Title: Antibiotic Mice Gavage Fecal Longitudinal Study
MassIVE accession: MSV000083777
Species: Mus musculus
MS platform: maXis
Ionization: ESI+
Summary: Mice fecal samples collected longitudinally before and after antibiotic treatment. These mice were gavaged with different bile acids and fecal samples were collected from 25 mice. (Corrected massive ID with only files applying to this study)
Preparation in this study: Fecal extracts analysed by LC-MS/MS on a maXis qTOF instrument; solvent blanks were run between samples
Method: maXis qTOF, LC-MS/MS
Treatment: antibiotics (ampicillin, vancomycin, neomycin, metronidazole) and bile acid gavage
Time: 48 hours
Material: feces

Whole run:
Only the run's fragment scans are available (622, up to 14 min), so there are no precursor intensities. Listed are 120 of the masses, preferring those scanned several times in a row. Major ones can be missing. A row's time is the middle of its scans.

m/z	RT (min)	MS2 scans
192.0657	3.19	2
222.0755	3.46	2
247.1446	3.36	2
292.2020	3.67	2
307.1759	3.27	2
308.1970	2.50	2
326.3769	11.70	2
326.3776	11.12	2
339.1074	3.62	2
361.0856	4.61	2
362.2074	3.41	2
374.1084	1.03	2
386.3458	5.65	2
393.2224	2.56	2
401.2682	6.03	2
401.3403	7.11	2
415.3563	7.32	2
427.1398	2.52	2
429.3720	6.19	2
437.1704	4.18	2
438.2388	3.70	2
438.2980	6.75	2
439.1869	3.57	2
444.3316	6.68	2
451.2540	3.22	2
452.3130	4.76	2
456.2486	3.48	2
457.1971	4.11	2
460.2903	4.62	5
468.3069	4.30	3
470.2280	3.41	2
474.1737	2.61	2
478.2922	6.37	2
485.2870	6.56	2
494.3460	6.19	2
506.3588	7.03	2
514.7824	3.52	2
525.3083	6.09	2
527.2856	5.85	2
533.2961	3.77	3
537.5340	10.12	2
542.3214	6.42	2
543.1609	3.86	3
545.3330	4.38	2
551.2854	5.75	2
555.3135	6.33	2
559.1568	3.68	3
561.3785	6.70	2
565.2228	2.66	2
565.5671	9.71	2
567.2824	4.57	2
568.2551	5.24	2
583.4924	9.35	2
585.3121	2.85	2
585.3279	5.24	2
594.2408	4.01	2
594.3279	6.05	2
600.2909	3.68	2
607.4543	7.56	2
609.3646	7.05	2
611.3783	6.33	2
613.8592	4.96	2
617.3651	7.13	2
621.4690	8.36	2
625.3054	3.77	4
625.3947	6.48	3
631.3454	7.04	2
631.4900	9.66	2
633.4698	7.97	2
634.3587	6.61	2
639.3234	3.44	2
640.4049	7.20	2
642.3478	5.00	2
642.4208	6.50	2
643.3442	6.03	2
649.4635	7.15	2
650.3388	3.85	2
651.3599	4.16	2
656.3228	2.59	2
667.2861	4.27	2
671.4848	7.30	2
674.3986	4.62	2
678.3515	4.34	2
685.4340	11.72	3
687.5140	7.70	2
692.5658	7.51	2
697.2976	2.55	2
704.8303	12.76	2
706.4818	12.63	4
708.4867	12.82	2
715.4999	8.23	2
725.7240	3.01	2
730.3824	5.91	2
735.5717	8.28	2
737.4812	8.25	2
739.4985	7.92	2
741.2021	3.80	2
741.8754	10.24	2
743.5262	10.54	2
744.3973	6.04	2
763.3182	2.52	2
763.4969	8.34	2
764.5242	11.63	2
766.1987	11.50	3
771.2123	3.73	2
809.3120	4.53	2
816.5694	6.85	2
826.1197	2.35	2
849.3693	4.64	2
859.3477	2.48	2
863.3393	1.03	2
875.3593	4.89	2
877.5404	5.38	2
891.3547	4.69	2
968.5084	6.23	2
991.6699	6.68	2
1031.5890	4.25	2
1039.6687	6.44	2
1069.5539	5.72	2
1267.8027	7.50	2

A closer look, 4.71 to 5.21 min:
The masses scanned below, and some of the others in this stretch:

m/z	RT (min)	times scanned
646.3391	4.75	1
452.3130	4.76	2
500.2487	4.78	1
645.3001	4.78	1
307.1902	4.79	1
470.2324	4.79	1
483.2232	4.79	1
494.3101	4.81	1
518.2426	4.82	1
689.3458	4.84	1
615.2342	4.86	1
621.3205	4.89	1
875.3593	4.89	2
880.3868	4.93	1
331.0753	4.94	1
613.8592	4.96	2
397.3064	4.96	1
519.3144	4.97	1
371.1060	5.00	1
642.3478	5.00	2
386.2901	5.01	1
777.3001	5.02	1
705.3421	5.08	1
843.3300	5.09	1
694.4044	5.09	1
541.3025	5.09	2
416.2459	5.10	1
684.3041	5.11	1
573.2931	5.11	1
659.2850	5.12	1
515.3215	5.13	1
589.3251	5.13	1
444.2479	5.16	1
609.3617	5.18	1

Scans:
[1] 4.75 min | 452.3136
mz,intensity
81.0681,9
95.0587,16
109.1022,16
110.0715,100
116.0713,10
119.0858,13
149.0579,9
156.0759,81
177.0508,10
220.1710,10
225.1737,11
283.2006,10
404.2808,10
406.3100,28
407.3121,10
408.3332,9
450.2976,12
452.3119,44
Best ion formula, uncertain: C24H42N3O5+. Confidence 0.55.
Peak formulas, by exact mass: m/z 110.0715 C5H8N3+; m/z 116.0713 C5H10NO2+; m/z 119.0858 C9H11+; m/z 156.0759 C6H10N3O2+; m/z 177.0508 C5H9N2O5+; m/z 283.2006 C15H27N2O3+; m/z 452.3119 precursor

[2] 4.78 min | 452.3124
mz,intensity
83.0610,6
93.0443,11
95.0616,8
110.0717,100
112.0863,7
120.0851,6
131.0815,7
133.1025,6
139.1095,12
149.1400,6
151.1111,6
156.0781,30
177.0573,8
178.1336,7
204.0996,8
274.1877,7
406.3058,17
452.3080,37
Best ion formula, uncertain: C24H42N3O5+. Confidence 0.59.
Candidates for C24H41N3O5 [M+H]+, with the chance of each: O=C(O)CCCCCCCCCCCCCCCCC(=O)NC(Cc1cnc[nH]1)C(=O)O (in silico) (16%); none of these (84%)
Peak formulas, by exact mass: m/z 83.0610 C4H7N2+; m/z 93.0443 C5H5N2+; m/z 110.0717 C5H8N3+; m/z 112.0863 C5H10N3+; m/z 131.0815 C5H11N2O2+; m/z 151.1111 C10H15O+; m/z 178.1336 C10H16N3+; m/z 406.3058 C23H40N3O3+ (CH2O2 lost); m/z 452.3080 precursor

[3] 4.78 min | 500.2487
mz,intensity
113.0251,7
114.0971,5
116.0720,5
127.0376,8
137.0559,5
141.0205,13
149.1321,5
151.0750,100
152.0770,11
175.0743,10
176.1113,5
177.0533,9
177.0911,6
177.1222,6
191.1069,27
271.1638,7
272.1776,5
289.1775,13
Ion C24H38NO10+, likely [M+NH4]+ of C24H34O10; structure open. A better scan would help confirm this. Confidence 0.92.
Peak formulas, by exact mass: m/z 149.1321 C11H17+; m/z 151.0750 C9H11O2+; m/z 175.0743 C11H11O2+; m/z 177.0533 C10H9O3+; m/z 177.0911 C11H13O2+; m/z 191.1069 C12H15O2+

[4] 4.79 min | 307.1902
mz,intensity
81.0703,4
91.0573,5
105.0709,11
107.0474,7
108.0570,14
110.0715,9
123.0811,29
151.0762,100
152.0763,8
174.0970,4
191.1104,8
The ion is C18H27O4+. A better scan would help confirm this.

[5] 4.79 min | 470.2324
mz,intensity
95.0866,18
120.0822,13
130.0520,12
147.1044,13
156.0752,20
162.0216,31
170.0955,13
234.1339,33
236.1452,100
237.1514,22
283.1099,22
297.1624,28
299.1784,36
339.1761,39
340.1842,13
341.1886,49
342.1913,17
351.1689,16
Mass differences fit C5H7NO3 to 341.1886. Low-mass fragments fit 170.0955 C12H12N+.

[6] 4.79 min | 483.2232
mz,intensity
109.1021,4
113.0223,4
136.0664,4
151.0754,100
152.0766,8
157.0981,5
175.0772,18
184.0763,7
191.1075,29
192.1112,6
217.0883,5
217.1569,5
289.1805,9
Appears at about the same time as scan 3, and the two masses fit one molecule, C24H34O10, as [M+NH4]+ there and [M+H]+ here. That would make the ion C24H35O10+.
Peak formulas, by exact mass: m/z 113.0223 C5H5O3+; m/z 151.0754 C9H11O2+

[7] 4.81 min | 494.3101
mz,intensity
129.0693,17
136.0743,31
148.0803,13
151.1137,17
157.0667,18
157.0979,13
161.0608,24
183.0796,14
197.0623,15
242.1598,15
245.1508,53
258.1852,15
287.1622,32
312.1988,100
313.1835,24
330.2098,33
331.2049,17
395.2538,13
Best ion formula, uncertain: C27H44NO7+. A better scan would help confirm this.

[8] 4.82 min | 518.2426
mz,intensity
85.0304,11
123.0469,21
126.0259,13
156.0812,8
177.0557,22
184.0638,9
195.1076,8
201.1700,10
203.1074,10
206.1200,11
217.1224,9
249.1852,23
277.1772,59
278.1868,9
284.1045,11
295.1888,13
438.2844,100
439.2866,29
Ion C24H40NO9S+, likely [M+H]+ of C24H39NO9S; structure open. A better scan would help confirm this. Confidence 0.74.
Candidates for C24H39NO9S [M+H]+, with the chance of each: C[N+](C)(C)CC(CC(=O)[O-])OC(=O)CCCCCCCCCCc1cc(O)cc(OS(=O)(=O)O)c1 (in silico) (16%); none of these (84%)
Peak formulas, by exact mass: m/z 123.0469 C4H11O2S+; m/z 156.0812 C11H10N+; m/z 184.0638 C5H14NO4S+; m/z 206.1200 C9H20NO2S+; m/z 217.1224 C14H17O2+; m/z 249.1852 C16H25O2+; m/z 284.1045 C17H16O4+•; m/z 295.1888 C17H27O4+; m/z 438.2844 C24H40NO6+ (SO3 lost)

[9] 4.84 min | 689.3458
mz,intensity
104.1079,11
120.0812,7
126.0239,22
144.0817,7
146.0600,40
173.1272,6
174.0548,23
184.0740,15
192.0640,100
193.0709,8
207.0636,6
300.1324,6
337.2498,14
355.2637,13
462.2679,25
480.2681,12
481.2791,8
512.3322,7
Low-mass fragments fit 120.0812 C8H10N+.

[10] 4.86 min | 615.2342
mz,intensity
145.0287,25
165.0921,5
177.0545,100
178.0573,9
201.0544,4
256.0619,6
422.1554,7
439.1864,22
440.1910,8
Best ion formula, uncertain: C34H35N2O9+. Confidence 0.66.
Peak formulas, by exact mass: m/z 145.0287 C9H5O2+; m/z 177.0545 C10H9O3+; m/z 201.0544 C12H9O3+; m/z 439.1864 C24H27N2O6+

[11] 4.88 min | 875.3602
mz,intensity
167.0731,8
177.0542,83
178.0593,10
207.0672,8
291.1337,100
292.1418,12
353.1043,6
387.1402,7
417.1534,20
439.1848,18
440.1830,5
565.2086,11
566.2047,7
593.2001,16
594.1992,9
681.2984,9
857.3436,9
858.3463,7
Best ion formula, uncertain: C46H55N2O15+. Confidence 0.53.
Peak formulas, by exact mass: m/z 177.0542 C10H9O3+; m/z 291.1337 C15H19N2O4+; m/z 292.1418 C15H20N2O4+•; m/z 387.1402 C16H23N2O9+; m/z 417.1534 C22H25O8+; m/z 439.1848 C24H27N2O6+; m/z 565.2086 C34H31NO7+•; m/z 566.2047 C23H36NO15+; m/z 593.2001 C32H33O11+

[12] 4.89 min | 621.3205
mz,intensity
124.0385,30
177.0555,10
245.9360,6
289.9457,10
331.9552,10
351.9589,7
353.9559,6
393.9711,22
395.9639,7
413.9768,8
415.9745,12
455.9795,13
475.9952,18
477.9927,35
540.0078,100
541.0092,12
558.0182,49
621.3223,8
Ion C29H45N6O9+, likely [M+H]+ of C29H44N6O9; structure open. Some main peaks are unassigned, so the spectrum may be mixed.

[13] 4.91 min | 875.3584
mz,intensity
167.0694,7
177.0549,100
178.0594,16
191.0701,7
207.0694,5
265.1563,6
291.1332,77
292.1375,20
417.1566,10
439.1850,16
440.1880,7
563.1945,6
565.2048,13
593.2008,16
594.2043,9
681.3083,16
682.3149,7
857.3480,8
Best ion formula, uncertain: C46H55N2O15+. Confidence 0.53.
Peak formulas, by exact mass: m/z 167.0694 C9H11O3+; m/z 177.0549 C10H9O3+; m/z 191.0701 C11H11O3+; m/z 291.1332 C15H19N2O4+; m/z 417.1566 C25H23NO5+•; m/z 439.1850 C24H27N2O6+; m/z 563.1945 C24H35O15+; m/z 565.2048 C31H33O10+; m/z 593.2008 C32H33O11+; m/z 681.3083 C34H49O14+; m/z 682.3149 C44H44NO6+; m/z 857.3480 C46H53N2O14+ (H2O lost)

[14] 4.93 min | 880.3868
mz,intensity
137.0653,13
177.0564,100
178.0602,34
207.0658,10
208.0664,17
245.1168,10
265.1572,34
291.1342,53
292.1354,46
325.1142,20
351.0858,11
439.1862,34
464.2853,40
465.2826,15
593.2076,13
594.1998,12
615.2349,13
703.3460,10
Best ion formula, uncertain: C48H55N4O12+. The selected precursor is its M+1 isotope peak. Confidence 0.57.

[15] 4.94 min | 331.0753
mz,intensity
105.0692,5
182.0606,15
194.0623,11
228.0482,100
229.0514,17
Best ion formula, uncertain: C16H15N2O4S+. Confidence 0.64.
Peak formulas, by exact mass: m/z 105.0692 C8H9+; m/z 194.0623 C10H12NOS+; m/z 228.0482 C13H10NOS+

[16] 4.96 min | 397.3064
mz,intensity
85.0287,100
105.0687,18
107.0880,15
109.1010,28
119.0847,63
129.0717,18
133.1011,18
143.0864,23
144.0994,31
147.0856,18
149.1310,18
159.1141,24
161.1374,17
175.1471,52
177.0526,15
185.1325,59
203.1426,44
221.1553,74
Low-mass fragments fit 133.1011 C10H13+, 119.0847 C9H11+, 109.1010 C8H13+, 85.0287 C4H5O2+.

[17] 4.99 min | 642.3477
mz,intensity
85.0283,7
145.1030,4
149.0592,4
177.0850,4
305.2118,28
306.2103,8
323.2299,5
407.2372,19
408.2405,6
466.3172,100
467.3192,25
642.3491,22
Ion C32H52NO12+, likely [M+H]+ of C32H51NO12; structure open. Confidence 0.76.
Candidates for C32H51NO12 [M+H]+, with the chance of each: C[N+](C)(C)CC(CC(=O)[O-])OC(=O)CCCCCCCCCCCCc1cc(O)cc(OC2OC(C(=O)O)C(O)C(O)C2O)c1 (in silico) (16%); none of these (84%)
Peak formulas, by exact mass: m/z 85.0283 C4H5O2+; m/z 149.0592 C9H9O2+; m/z 305.2118 C19H29O3+; m/z 466.3172 C26H44NO6+; m/z 642.3491 precursor

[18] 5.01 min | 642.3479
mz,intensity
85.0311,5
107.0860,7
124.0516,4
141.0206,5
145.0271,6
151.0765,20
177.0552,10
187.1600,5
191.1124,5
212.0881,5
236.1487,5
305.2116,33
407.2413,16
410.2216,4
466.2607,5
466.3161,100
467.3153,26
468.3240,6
Ion C32H52NO12+, likely [M+H]+ of C32H51NO12; structure open. Confidence 0.74.
Candidates for C32H51NO12 [M+H]+, with the chance of each: C[N+](C)(C)CC(CC(=O)[O-])OC(=O)CCCCCCCCCCCCc1cc(O)cc(OC2OC(C(=O)O)C(O)C(O)C2O)c1 (in silico) (16%); none of these (84%)
Peak formulas, by exact mass: m/z 107.0860 C8H11+; m/z 177.0552 C10H9O3+; m/z 236.1487 C10H22NO5+; m/z 305.2116 C19H29O3+; m/z 407.2413 C23H35O6+; m/z 466.3161 C26H44NO6+; m/z 467.3153 C30H43O4+

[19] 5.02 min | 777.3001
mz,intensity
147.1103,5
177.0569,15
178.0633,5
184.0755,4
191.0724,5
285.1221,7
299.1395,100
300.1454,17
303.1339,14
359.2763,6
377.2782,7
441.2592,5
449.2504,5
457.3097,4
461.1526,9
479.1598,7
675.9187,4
Ion C39H45N4O13+, likely [M+H]+ of C39H44N4O13; structure open. A better scan would help confirm this. Confidence 0.71.
Peak formulas, by exact mass: m/z 177.0569 C13H7N+•; m/z 184.0755 C12H10NO+; m/z 285.1221 C16H17N2O3+; m/z 299.1395 C17H19N2O3+; m/z 303.1339 C16H19N2O4+; m/z 457.3097 C32H41O2+

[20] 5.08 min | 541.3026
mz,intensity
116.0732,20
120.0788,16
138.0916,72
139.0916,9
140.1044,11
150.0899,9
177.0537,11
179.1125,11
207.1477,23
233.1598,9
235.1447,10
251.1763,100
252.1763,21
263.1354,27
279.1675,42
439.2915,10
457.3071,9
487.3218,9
Low-mass fragments fit 138.0916 C8H12NO+.

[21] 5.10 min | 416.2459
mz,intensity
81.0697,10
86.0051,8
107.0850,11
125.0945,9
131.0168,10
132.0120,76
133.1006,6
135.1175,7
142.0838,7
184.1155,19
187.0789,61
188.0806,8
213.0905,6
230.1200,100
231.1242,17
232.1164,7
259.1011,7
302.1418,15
Best ion formula, uncertain: C21H38NO5S+. A better scan would help confirm this. Confidence 0.75.
Peak formulas, by exact mass: m/z 81.0697 C6H9+; m/z 107.0850 C8H11+; m/z 131.0168 C5H7O2S+; m/z 133.1006 C10H13+; m/z 135.1175 C10H15+; m/z 184.1155 C10H18NS+; m/z 187.0789 C9H15O2S+; m/z 213.0905 C14H13O2+; m/z 230.1200 C11H20NO2S+; m/z 302.1418 C14H24NO4S+

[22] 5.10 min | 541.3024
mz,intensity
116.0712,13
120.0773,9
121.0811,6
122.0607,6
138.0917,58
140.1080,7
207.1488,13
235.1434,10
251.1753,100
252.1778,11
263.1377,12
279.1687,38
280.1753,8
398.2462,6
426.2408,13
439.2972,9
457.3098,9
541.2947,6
Best ion formula, uncertain: C29H41N4O6+. A better scan would help confirm this. Confidence 0.73.
Peak formulas, by exact mass: m/z 116.0712 C5H10NO2+; m/z 120.0773 C3H10N3O2+; m/z 122.0607 C7H8NO+; m/z 138.0917 C8H12NO+; m/z 207.1488 C12H19N2O+; m/z 235.1434 C13H19N2O2+; m/z 251.1753 C14H23N2O2+; m/z 263.1377 C14H19N2O3+; m/z 279.1687 C15H23N2O3+; m/z 280.1753 C12H26NO6+; m/z 398.2462 C28H32NO+; m/z 541.2947 precursor

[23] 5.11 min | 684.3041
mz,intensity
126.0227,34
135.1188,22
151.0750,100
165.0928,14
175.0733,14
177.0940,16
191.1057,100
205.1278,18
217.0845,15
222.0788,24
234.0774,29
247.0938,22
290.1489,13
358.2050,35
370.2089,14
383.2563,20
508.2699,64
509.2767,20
Best ion formula, uncertain: C33H50NO12S+. Confidence 0.58.
Candidates for C33H49NO12S [M+H]+, with the chance of each: CC(=CCCC1(C)CCc2cc(OC3OC(C(=O)O)C(O)C(O)C3O)c(C)c(C)c2O1)CCC=C(C)CCC(=O)NCCS(=O)(=O)O (in silico) (14%); none of these (86%)
Peak formulas, by exact mass: m/z 151.0750 C9H11O2+; m/z 177.0940 C8H17O2S+; m/z 191.1057 C12H15O2+; m/z 217.0845 C13H13O3+; m/z 222.0788 C8H16NO4S+; m/z 383.2563 C25H35O3+; m/z 509.2767 C24H45O9S+

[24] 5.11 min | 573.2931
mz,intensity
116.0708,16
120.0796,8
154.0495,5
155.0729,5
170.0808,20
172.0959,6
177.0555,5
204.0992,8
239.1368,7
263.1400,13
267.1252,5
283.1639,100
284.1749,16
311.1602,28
Best ion formula, uncertain: C29H41N4O8+. A better scan would help confirm this. Confidence 0.75.
Peak formulas, by exact mass: m/z 116.0708 C5H10NO2+; m/z 120.0796 C8H10N+; m/z 154.0495 C7H8NO3+; m/z 170.0808 C8H12NO3+; m/z 172.0959 C8H14NO3+; m/z 283.1639 C14H23N2O4+; m/z 284.1749 C17H22N3O+; m/z 311.1602 C15H23N2O5+

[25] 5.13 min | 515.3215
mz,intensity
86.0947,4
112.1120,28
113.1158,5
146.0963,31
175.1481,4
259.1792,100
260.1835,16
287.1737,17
Ion C28H43N4O5+, likely [M+H]+ of C28H42N4O5; structure open. Confidence 0.82. Class: Carboxylic acids and derivatives.
Peak formulas, by exact mass: m/z 112.1120 C7H14N+; m/z 146.0963 C10H12N+; m/z 175.1481 C13H19+; m/z 259.1792 C16H23N2O+; m/z 287.1737 C17H23N2O2+

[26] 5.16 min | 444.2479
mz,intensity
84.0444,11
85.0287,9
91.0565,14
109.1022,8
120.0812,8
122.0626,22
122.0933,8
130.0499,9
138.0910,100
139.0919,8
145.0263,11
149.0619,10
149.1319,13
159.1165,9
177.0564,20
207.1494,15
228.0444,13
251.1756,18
Low-mass fragments fit 159.1165 C12H15+, 149.1319 C11H17+, 138.0910 C8H12NO+, 130.0499 C5H8NO3+, 120.0812 C8H10N+, 85.0287 C4H5O2+, 84.0444 C4H6NO+.

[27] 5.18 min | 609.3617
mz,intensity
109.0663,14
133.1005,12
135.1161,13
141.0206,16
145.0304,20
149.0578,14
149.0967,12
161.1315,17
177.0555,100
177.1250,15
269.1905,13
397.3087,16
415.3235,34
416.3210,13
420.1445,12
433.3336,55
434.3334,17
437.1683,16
Low-mass fragments fit 161.1315 C12H17+, 135.1161 C10H15+, 133.1005 C10H13+.

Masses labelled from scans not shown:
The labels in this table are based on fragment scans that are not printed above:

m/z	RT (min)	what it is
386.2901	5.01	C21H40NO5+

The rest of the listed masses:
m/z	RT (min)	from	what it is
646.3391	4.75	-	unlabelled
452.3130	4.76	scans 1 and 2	tentatively C24H42N3O5+
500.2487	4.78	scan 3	probably C24H34O10 [M+NH4]+
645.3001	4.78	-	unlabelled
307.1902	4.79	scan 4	probably C18H27O4+
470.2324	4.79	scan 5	unlabelled
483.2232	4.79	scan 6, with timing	probably [M+H]+ of the molecule that gives 500.2487 (C24H34O10)
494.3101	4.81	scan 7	tentatively C27H44NO7+
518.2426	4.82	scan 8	probably C24H39NO9S [M+H]+
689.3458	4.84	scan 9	unlabelled
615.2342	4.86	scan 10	tentatively C34H35N2O9+
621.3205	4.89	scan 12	probably C29H44N6O9 [M+H]+ (the spectrum may be mixed)
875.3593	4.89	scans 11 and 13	tentatively C46H55N2O15+
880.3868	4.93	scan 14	perhaps an isotope peak of C48H55N4O12+
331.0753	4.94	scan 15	tentatively C16H15N2O4S+
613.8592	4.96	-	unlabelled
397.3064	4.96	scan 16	unlabelled
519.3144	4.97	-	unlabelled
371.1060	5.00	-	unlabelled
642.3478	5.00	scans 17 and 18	probably C32H51NO12 [M+H]+
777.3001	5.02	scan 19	probably C39H44N4O13 [M+H]+
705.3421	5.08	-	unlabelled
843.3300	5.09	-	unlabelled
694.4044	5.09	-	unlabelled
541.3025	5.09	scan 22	tentatively C29H41N4O6+
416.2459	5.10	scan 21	tentatively C21H38NO5S+
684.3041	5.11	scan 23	tentatively C33H50NO12S+
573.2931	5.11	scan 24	tentatively C29H41N4O8+
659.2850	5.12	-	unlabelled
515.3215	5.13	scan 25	probably C28H42N4O5 [M+H]+
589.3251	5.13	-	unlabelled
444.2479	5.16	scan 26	unlabelled
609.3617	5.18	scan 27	unlabelled

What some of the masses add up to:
- At 4.78 min, 2 masses probably come from one molecule, C24H34O10: 500.2487 [M+NH4]+ and 483.2232 [M+H]+.